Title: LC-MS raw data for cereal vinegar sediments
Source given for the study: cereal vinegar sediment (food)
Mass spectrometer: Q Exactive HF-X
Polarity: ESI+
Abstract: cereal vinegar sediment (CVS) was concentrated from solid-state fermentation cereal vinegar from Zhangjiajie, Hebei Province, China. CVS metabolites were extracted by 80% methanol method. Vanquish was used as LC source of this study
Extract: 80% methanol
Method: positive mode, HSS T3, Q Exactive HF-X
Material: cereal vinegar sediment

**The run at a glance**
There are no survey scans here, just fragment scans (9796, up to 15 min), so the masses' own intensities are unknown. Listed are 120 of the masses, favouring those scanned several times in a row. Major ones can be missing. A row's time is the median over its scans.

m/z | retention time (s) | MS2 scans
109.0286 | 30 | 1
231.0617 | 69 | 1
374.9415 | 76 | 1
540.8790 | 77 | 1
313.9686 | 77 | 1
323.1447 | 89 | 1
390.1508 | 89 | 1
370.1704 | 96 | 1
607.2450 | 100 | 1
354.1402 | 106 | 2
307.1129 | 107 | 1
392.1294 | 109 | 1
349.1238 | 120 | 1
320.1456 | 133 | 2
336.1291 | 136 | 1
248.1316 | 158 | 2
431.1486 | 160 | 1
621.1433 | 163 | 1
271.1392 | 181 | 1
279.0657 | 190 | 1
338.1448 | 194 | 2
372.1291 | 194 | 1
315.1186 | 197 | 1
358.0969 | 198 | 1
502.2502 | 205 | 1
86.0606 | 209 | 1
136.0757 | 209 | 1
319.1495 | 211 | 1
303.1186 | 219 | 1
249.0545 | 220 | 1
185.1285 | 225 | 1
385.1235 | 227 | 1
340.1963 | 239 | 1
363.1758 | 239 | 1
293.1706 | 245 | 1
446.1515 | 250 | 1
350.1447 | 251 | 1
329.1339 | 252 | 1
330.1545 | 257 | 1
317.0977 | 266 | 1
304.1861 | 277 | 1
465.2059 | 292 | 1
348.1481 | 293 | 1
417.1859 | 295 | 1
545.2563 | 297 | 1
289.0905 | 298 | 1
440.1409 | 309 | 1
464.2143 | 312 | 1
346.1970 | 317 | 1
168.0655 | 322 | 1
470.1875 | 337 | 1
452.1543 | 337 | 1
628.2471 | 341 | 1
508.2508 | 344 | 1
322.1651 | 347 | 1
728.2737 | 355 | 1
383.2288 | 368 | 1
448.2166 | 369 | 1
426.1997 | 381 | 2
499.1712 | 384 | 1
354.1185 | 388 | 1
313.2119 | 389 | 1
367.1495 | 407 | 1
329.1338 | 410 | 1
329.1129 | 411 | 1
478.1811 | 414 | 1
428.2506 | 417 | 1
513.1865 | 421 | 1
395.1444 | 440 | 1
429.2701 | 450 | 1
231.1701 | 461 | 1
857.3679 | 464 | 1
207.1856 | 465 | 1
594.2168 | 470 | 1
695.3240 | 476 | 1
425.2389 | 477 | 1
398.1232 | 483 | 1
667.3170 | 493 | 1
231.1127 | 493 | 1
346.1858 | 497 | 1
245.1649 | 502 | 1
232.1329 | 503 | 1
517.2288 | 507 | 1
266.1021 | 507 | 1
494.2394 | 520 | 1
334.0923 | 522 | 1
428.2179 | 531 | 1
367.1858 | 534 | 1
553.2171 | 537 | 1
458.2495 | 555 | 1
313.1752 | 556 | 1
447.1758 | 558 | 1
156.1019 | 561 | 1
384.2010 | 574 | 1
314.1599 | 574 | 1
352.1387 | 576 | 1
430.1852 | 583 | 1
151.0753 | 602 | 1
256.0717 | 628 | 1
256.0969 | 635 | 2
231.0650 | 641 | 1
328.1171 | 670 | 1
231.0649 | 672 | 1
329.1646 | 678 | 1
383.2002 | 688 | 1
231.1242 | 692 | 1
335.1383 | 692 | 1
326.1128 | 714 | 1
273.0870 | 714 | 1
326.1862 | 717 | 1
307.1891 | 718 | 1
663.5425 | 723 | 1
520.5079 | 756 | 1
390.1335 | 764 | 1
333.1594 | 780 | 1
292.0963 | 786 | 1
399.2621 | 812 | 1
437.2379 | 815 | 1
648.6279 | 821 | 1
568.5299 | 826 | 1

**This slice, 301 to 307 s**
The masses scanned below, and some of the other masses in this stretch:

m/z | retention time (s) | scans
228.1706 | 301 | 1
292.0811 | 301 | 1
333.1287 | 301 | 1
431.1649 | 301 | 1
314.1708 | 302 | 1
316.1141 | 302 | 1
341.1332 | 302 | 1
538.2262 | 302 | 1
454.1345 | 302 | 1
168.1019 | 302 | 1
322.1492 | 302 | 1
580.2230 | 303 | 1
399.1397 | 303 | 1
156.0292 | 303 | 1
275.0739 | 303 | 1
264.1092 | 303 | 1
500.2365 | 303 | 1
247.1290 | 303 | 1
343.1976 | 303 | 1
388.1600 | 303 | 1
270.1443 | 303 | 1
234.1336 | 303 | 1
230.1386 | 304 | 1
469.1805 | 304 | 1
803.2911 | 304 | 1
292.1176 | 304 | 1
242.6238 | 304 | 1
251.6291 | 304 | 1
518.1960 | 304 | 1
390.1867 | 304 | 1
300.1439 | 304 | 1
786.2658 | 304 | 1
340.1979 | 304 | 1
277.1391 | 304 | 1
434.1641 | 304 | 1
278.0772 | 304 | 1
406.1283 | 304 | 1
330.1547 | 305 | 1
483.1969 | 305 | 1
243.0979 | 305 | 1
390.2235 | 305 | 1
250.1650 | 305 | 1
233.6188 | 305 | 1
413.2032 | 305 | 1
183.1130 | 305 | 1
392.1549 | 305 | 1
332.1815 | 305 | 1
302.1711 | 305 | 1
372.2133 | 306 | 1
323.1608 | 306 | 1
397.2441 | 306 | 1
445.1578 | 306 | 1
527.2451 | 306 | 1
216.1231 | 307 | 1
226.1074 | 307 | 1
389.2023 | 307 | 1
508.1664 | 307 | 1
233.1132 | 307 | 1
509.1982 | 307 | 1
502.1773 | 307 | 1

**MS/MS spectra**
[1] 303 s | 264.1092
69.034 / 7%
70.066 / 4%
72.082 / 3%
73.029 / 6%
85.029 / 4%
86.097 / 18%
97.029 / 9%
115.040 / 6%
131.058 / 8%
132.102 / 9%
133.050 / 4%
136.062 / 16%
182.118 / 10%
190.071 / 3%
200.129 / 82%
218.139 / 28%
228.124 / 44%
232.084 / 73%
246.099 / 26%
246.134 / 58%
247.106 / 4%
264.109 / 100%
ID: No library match. Formula: undetermined. Neutral losses: H2O to 246.099, CH4O to 232.084. Fragments with one fitting formula: 136.062 C5H6N5+, 132.102 C6H14NO2+, 115.040 C5H7O3+, 97.029 C5H5O2+, 86.097 C5H12N+, 73.029 C3H5O2+, 70.066 C4H8N+, 69.034 C4H5O+. Often a marker: 136.062 (protonated adenine), 86.097 (leucine or isoleucine immonium); isomers are possible.

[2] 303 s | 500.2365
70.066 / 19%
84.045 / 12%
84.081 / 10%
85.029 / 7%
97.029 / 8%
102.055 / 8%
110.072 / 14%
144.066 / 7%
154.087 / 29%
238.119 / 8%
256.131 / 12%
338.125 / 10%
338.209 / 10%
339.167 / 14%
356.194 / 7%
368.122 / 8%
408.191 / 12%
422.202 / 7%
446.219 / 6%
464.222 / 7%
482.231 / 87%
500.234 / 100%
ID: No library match. Formula: undetermined. Fragments with one fitting formula: 154.087 C8H12NO2+, 144.066 C6H10NO3+, 110.072 C5H8N3+, 102.055 C4H8NO2+, 97.029 C5H5O2+, 85.029 C4H5O2+, 84.081 C5H10N+, 84.045 C4H6NO+, 70.066 C4H8N+. Often a marker: 110.072 (histidine immonium), 70.066 (proline immonium); isomers are possible.

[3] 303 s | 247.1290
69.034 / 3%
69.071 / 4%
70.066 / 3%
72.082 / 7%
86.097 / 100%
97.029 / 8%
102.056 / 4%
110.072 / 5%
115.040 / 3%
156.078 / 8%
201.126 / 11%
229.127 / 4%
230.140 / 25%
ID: C10H19N2O5+; most likely C10H18N2O5 as [M+H]+. No structure assigned. Likely class: Carboxylic acids and derivatives.
Peak assignments:
- 72.082: C4H10N+
- 86.097: C5H12N+
- 97.029: C5H5O2+
Chance of each structure for C10H18N2O5 [M+H]+:
- 0.07 Ile-Asp, CCC(C)C(N)C(=O)NC(CC(=O)O)C(=O)O
- 0.04 Leu-Asp, CC(C)CC(N)C(=O)NC(CC(=O)O)C(=O)O
- 0.89 other

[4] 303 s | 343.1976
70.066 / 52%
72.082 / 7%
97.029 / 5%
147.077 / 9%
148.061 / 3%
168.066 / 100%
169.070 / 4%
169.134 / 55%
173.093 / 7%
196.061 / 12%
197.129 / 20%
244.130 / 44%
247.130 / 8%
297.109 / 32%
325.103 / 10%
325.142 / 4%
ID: [M+H]+ of C15H26N4O5; a weak lead is Val-Pro-Gln, CC(C)C(N)C(=O)N1CCCC1C(=O)NC(CCC(N)=O)C(=O)O or something close to it.
Peak assignments:
- 70.066: C4H8N+
- 72.082: C4H10N+
- 97.029: C5H5O2+
- 147.077: C5H11N2O3+
- 168.066: C8H10NO3+
- 169.134: C9H17N2O+
- 173.093: C7H13N2O3+
- 196.061: C9H10NO4+
- 197.129: C10H17N2O2+
- 244.130: C10H18N3O4+
- 247.130: C10H19N2O5+
Chance of each structure for C15H26N4O5 [M+H]+:
- 0.16 Val-Pro-Gln, CC(C)C(N)C(=O)N1CCCC1C(=O)NC(CCC(N)=O)C(=O)O
- 0.84 other

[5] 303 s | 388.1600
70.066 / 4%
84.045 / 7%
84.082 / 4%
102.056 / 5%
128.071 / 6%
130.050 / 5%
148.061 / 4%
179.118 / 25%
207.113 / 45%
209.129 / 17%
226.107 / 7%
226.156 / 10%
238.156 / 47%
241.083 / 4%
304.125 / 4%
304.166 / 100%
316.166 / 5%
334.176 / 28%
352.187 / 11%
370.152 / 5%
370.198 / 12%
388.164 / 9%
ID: Tentative composition C17H26NO9+. This ion alone may not settle the call. Some main peaks are unassigned, so the spectrum may be mixed.

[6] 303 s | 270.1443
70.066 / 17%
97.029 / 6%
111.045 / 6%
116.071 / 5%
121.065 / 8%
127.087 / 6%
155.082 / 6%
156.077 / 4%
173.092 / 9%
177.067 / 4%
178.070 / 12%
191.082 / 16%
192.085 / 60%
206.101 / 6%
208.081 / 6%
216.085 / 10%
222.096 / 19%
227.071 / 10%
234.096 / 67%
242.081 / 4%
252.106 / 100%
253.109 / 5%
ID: Ion formula C12H20N3O4+; adduct and structure open. May be an in-source fragment.

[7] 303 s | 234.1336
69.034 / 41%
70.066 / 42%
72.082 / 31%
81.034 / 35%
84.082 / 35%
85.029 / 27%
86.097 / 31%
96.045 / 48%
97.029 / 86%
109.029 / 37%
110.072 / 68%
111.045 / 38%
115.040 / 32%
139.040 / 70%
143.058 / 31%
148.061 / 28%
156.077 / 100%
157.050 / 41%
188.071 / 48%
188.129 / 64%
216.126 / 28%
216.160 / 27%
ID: C10H20NO5+; most likely C10H19NO5 as [M+H]+. No structure assigned. Likely class: Carboxylic acids and derivatives. A better scan would help confirm this.
Peak assignments:
- 69.034: C4H5O+
- 70.066: C4H8N+
- 72.082: C4H10N+
- 81.034: C5H5O+
- 84.082: C5H10N+
- 85.029: C4H5O2+
- 86.097: C5H12N+
- 96.045: C5H6NO+
- 97.029: C5H5O2+
- 109.029: C6H5O2+
- 111.045: C6H7O2+
- 115.040: C5H7O3+
- 139.040: C7H7O3+
- 148.061: C5H10NO4+
- 157.050: C7H9O4+
- 188.129: C9H18NO3+

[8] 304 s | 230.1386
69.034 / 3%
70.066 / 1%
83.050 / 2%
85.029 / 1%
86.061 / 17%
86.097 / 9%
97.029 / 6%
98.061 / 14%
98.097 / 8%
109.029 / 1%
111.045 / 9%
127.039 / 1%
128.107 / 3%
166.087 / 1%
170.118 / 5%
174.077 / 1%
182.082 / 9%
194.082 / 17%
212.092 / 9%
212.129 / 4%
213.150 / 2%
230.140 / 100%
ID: Ion formula C11H20NO4+; adduct and structure open.
Peak assignments:
- 69.034: C4H5O+
- 70.066: C4H8N+
- 83.050: C5H7O+
- 85.029: C4H5O2+
- 86.061: C4H8NO+
- 86.097: C5H12N+
- 97.029: C5H5O2+
- 98.061: C5H8NO+
- 98.097: C6H12N+
- 109.029: C6H5O2+
- 111.045: C6H7O2+
- 127.039: C6H7O3+
- 128.107: C7H14NO+
- 166.087: C9H12NO2+
- 170.118: C9H16NO2+
- 174.077: C7H12NO4+
- 182.082: C9H12NO3+
- 212.129: C11H18NO3+
- 230.140: C11H20NO4+ (precursor)

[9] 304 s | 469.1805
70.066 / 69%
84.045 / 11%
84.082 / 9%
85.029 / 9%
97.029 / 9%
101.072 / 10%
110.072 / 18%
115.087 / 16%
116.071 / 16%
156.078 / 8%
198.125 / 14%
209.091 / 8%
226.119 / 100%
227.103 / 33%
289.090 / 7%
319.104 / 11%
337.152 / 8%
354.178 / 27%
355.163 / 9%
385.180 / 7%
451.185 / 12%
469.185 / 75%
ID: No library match. Formula: undetermined. Fragments with one fitting formula: 156.078 C6H10N3O2+, 116.071 C5H10NO2+, 115.087 C5H11N2O+, 110.072 C5H8N3+, 101.072 C4H9N2O+, 97.029 C5H5O2+, 85.029 C4H5O2+, 84.082 C5H10N+, 84.045 C4H6NO+, 70.066 C4H8N+. Often a marker: 110.072 (histidine immonium), 70.066 (proline immonium); isomers are possible.

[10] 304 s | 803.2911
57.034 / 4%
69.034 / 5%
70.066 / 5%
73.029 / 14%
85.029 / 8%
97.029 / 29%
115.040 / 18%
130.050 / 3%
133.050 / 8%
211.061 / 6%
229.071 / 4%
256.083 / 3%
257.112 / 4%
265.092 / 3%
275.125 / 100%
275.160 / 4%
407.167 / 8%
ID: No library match. Formula: undetermined. Fragments with one fitting formula: 115.040 C5H7O3+, 97.029 C5H5O2+, 85.029 C4H5O2+, 73.029 C3H5O2+, 70.066 C4H8N+.

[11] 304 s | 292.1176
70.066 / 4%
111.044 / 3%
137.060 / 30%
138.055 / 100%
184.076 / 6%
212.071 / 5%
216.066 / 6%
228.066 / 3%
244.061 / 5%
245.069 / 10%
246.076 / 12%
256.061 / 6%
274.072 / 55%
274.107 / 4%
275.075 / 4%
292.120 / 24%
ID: Tentative composition C15H18NO5+.
Peak assignments:
- 137.060: C8H9O2+
- 138.055: C7H8NO2+
- 184.076: C12H10NO+
- 212.071: C13H10NO2+
- 216.066: C12H10NO3+
- 244.061: C13H10NO4+
- 292.120: C15H18NO5+ (precursor)

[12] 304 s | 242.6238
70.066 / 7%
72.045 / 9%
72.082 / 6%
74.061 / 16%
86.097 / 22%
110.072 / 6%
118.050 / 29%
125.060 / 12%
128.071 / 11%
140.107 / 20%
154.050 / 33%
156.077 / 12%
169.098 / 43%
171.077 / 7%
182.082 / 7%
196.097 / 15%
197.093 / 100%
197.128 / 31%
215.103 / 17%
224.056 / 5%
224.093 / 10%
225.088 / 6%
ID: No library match. Formula: undetermined.

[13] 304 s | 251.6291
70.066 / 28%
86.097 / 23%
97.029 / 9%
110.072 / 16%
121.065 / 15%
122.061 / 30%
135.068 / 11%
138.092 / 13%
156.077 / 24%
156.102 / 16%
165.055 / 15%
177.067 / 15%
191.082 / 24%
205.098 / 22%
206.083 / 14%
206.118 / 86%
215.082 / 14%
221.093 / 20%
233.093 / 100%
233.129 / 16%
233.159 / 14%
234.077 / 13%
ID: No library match. Formula: undetermined.

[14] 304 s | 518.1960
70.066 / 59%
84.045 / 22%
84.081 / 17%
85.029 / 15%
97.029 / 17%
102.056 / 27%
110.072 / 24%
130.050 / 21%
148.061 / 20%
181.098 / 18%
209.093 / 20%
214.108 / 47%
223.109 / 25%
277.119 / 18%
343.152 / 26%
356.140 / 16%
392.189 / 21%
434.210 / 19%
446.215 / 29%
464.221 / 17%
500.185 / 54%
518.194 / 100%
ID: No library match. Formula: undetermined. Fragments with one fitting formula: 148.061 C5H10NO4+, 130.050 C5H8NO3+, 102.056 C4H8NO2+, 97.029 C5H5O2+, 85.029 C4H5O2+, 84.081 C5H10N+, 84.045 C4H6NO+, 70.066 C4H8N+. Often a marker: 84.081 (lysine or pipecolate immonium), 84.045 (glutamate or glutamine fragment), 70.066 (proline immonium); isomers are possible.

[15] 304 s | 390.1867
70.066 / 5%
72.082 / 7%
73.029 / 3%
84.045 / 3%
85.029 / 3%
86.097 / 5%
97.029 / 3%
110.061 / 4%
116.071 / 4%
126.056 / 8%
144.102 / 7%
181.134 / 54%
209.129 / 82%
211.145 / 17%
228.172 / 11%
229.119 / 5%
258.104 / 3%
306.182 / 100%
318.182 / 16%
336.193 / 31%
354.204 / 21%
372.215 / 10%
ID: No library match. Formula candidates: C16H28N3O8+ 0.23. Fragments with one fitting formula: 144.102 C7H14NO2+, 126.056 C6H8NO2+, 86.097 C5H12N+, 72.082 C4H10N+, 70.066 C4H8N+.

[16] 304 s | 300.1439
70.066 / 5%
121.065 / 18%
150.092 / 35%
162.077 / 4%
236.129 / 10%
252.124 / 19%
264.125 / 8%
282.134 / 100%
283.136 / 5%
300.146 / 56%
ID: C14H22NO6+; most likely C14H21NO6 as [M+H]+. No structure assigned.
Peak assignments:
- 70.066: C4H8N+
- 121.065: C8H9O+
- 150.092: C9H12NO+
- 236.129: C13H18NO3+
- 252.124: C13H18NO4+
- 264.125: C14H18NO4+
- 282.134: C14H20NO5+
- 300.146: C14H22NO6+ (precursor)
Chance of each structure for C14H21NO6 [M+H]+:
- 0.07 OCC1OC(O)(CNCCc2ccc(O)cc2)C(O)C1O (in silico)
- 0.07 O=C(CNCCc1ccc(O)cc1)C(O)C(O)C(O)CO (in silico)
- 0.86 other

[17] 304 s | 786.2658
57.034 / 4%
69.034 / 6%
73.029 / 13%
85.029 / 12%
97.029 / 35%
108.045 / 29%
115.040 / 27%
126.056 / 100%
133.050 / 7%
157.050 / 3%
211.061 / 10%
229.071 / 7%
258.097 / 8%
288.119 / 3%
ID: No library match. Formula: undetermined. Fragments with one fitting formula: 133.050 C5H9O4+, 126.056 C6H8NO2+, 115.040 C5H7O3+, 108.045 C6H6NO+, 97.029 C5H5O2+, 85.029 C4H5O2+, 73.029 C3H5O2+.

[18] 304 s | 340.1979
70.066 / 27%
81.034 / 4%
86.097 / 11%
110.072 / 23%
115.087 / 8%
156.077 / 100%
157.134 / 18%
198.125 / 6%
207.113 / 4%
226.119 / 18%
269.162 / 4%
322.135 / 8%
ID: C15H26N5O4+; most likely C15H25N5O4 as [M+H]+. No structure assigned.
Peak assignments:
- 70.066: C4H8N+
- 81.034: C5H5O+
- 86.097: C5H12N+
- 110.072: C5H8N3+
- 115.087: C5H11N2O+
- 156.077: C6H10N3O2+
- 157.134: C8H17N2O+
- 198.125: C9H16N3O2+
- 226.119: C10H16N3O3+
- 269.162: C12H21N4O3+

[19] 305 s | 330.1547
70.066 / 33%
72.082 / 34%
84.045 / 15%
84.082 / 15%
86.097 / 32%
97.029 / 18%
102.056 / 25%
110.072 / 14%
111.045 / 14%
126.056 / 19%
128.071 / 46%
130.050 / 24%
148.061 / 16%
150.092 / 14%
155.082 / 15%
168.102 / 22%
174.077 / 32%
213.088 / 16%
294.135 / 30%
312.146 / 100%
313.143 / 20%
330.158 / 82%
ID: Ion formula C15H24NO7+; adduct and structure open.
Peak assignments:
- 70.066: C4H8N+
- 72.082: C4H10N+
- 84.045: C4H6NO+
- 84.082: C5H10N+
- 86.097: C5H12N+
- 97.029: C5H5O2+
- 102.056: C4H8NO2+
- 111.045: C6H7O2+
- 126.056: C6H8NO2+
- 128.071: C6H10NO2+
- 130.050: C5H8NO3+
- 148.061: C5H10NO4+
- 150.092: C9H12NO+
- 168.102: C9H14NO2+
- 174.077: C7H12NO4+
- 294.135: C15H20NO5+
- 312.146: C15H22NO6+
- 330.158: C15H24NO7+ (precursor)

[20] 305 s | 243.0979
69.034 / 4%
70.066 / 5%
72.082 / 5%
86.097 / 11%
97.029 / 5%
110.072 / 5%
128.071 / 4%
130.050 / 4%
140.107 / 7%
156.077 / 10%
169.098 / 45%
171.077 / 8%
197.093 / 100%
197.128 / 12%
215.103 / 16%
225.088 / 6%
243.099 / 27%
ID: Tentative composition C10H15N2O5+. Likely class: Carboxylic acids and derivatives.
Peak assignments:
- 70.066: C4H8N+
- 72.082: C4H10N+
- 86.097: C5H12N+
- 97.029: C5H5O2+
- 128.071: C6H10NO2+
- 130.050: C5H8NO3+
- 140.107: C8H14NO+
- 169.098: C8H13N2O2+
- 171.077: C7H11N2O3+
- 197.093: C9H13N2O3+
- 215.103: C9H15N2O4+
- 225.088: C10H13N2O4+
- 243.099: C10H15N2O5+ (precursor)

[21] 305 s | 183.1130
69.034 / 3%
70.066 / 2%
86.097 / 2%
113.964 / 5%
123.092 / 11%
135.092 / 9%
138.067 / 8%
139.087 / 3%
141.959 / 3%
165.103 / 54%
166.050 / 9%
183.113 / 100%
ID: C9H15N2O2+; most likely C9H14N2O2 as [M+H]+. No structure assigned.
Peak assignments:
- 69.034: C4H5O+
- 123.092: C7H11N2+
- 135.092: C8H11N2+
- 139.087: C7H11N2O+
- 165.103: C9H13N2O+
- 183.113: C9H15N2O2+ (precursor)

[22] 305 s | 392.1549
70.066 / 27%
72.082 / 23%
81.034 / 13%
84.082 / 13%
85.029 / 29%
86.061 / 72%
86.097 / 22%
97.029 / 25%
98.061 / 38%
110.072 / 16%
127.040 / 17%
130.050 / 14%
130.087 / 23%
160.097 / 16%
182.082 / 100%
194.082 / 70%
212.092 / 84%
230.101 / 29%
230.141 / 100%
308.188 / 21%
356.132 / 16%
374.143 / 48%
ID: Tentative composition C16H26NO10+.
Peak assignments:
- 70.066: C4H8N+
- 72.082: C4H10N+
- 81.034: C5H5O+
- 84.082: C5H10N+
- 85.029: C4H5O2+
- 86.061: C4H8NO+
- 86.097: C5H12N+
- 97.029: C5H5O2+
- 98.061: C5H8NO+
- 127.040: C6H7O3+
- 130.050: C5H8NO3+
- 130.087: C6H12NO2+
- 160.097: C7H14NO3+
- 182.082: C9H12NO3+
- 194.082: C10H12NO3+
- 212.092: C10H14NO4+
- 230.141: C11H20NO4+

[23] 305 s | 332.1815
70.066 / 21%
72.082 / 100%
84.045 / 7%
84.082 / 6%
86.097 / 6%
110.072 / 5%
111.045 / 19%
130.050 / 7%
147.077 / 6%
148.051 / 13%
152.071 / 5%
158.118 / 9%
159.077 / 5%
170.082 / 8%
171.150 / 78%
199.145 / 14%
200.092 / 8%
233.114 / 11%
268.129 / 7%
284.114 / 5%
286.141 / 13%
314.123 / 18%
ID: C14H26N3O6+; most likely C14H25N3O6 as [M+H]+. No structure assigned.
Peak assignments:
- 70.066: C4H8N+
- 72.082: C4H10N+
- 84.045: C4H6NO+
- 84.082: C5H10N+
- 86.097: C5H12N+
- 110.072: C5H8N3+
- 111.045: C6H7O2+
- 130.050: C5H8NO3+
- 147.077: C5H11N2O3+
- 148.051: C7H6N3O+
- 152.071: C8H10NO2+
- 158.118: C8H16NO2+
- 159.077: C6H11N2O3+
- 170.082: C8H12NO3+
- 171.150: C9H19N2O+
- 199.145: C10H19N2O2+
- 200.092: C9H14NO4+
- 233.114: C9H17N2O5+
- 286.141: C12H20N3O5+

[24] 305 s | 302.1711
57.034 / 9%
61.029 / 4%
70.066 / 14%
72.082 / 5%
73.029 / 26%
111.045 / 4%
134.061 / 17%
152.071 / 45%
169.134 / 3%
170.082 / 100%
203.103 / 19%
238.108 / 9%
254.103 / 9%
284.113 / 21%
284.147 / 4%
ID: C13H24N3O5+; most likely C13H23N3O5 as [M+H]+. No structure assigned.
Peak assignments:
- 57.034: C3H5O+
- 70.066: C4H8N+
- 72.082: C4H10N+
- 73.029: C3H5O2+
- 134.061: C8H8NO+
- 152.071: C8H10NO2+
- 170.082: C8H12NO3+
- 203.103: C8H15N2O4+
- 238.108: C12H16NO4+

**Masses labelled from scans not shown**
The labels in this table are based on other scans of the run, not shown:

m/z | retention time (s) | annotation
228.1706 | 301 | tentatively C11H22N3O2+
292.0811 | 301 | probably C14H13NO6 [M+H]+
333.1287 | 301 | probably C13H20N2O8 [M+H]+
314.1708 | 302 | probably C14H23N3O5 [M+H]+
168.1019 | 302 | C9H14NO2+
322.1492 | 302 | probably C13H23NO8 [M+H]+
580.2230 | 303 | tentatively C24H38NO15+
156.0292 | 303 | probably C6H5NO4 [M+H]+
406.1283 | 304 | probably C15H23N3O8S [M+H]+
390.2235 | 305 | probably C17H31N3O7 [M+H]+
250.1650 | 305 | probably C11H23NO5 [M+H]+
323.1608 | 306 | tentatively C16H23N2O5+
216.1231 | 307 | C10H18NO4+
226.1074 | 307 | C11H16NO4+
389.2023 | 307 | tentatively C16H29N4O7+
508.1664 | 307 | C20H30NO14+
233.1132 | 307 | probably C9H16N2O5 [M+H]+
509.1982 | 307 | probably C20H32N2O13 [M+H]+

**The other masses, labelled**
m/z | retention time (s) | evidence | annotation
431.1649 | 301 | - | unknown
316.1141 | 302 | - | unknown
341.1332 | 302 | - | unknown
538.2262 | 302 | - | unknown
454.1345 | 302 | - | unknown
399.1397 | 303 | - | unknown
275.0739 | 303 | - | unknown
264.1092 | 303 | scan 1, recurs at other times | unknown (perhaps background, or a peak's tail)
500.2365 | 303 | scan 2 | unknown
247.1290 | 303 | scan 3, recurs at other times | probably C10H18N2O5 [M+H]+ (perhaps background, or a peak's tail)
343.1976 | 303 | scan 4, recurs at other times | tentatively Val-Pro-Gln or an isomer, C15H26N4O5 [M+H]+ (perhaps background, or a peak's tail)
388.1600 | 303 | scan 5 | tentatively C17H26NO9+ (the spectrum may be mixed)
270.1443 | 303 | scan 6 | probably C12H20N3O4+
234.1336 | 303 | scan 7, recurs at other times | probably C10H19NO5 [M+H]+ (perhaps background, or a peak's tail)
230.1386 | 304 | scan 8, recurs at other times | C11H20NO4+ (perhaps background, or a peak's tail)
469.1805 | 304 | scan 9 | unknown
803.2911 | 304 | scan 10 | unknown
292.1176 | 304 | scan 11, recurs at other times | tentatively C15H18NO5+ (perhaps background, or a peak's tail)
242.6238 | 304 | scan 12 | unknown
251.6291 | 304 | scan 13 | unknown
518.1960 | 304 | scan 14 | unknown
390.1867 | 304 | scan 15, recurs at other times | unknown (perhaps background, or a peak's tail)
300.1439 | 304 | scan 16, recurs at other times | probably C14H21NO6 [M+H]+ (perhaps background, or a peak's tail)
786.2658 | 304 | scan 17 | unknown
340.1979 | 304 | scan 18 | probably C15H25N5O4 [M+H]+
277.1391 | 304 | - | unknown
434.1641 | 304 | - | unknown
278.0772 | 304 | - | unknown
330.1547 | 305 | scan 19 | C15H24NO7+
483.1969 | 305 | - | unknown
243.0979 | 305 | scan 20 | tentatively C10H15N2O5+
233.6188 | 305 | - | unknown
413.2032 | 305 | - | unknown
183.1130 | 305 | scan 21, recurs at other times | probably C9H14N2O2 [M+H]+ (perhaps background, or a peak's tail)
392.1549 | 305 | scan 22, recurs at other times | tentatively C16H26NO10+ (perhaps background, or a peak's tail)
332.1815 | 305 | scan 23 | probably C14H25N3O6 [M+H]+
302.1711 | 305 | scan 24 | probably C13H23N3O5 [M+H]+
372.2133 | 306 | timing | probably [M+H-H2O]+ of the molecule that gives 390.2235 (C17H31N3O7)
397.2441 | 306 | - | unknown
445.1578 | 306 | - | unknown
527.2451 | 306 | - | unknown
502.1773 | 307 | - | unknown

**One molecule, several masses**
- At 305 s, 2 masses probably come from one molecule, C17H31N3O7: 390.2235 [M+H]+ and 372.2133 [M+H-H2O]+.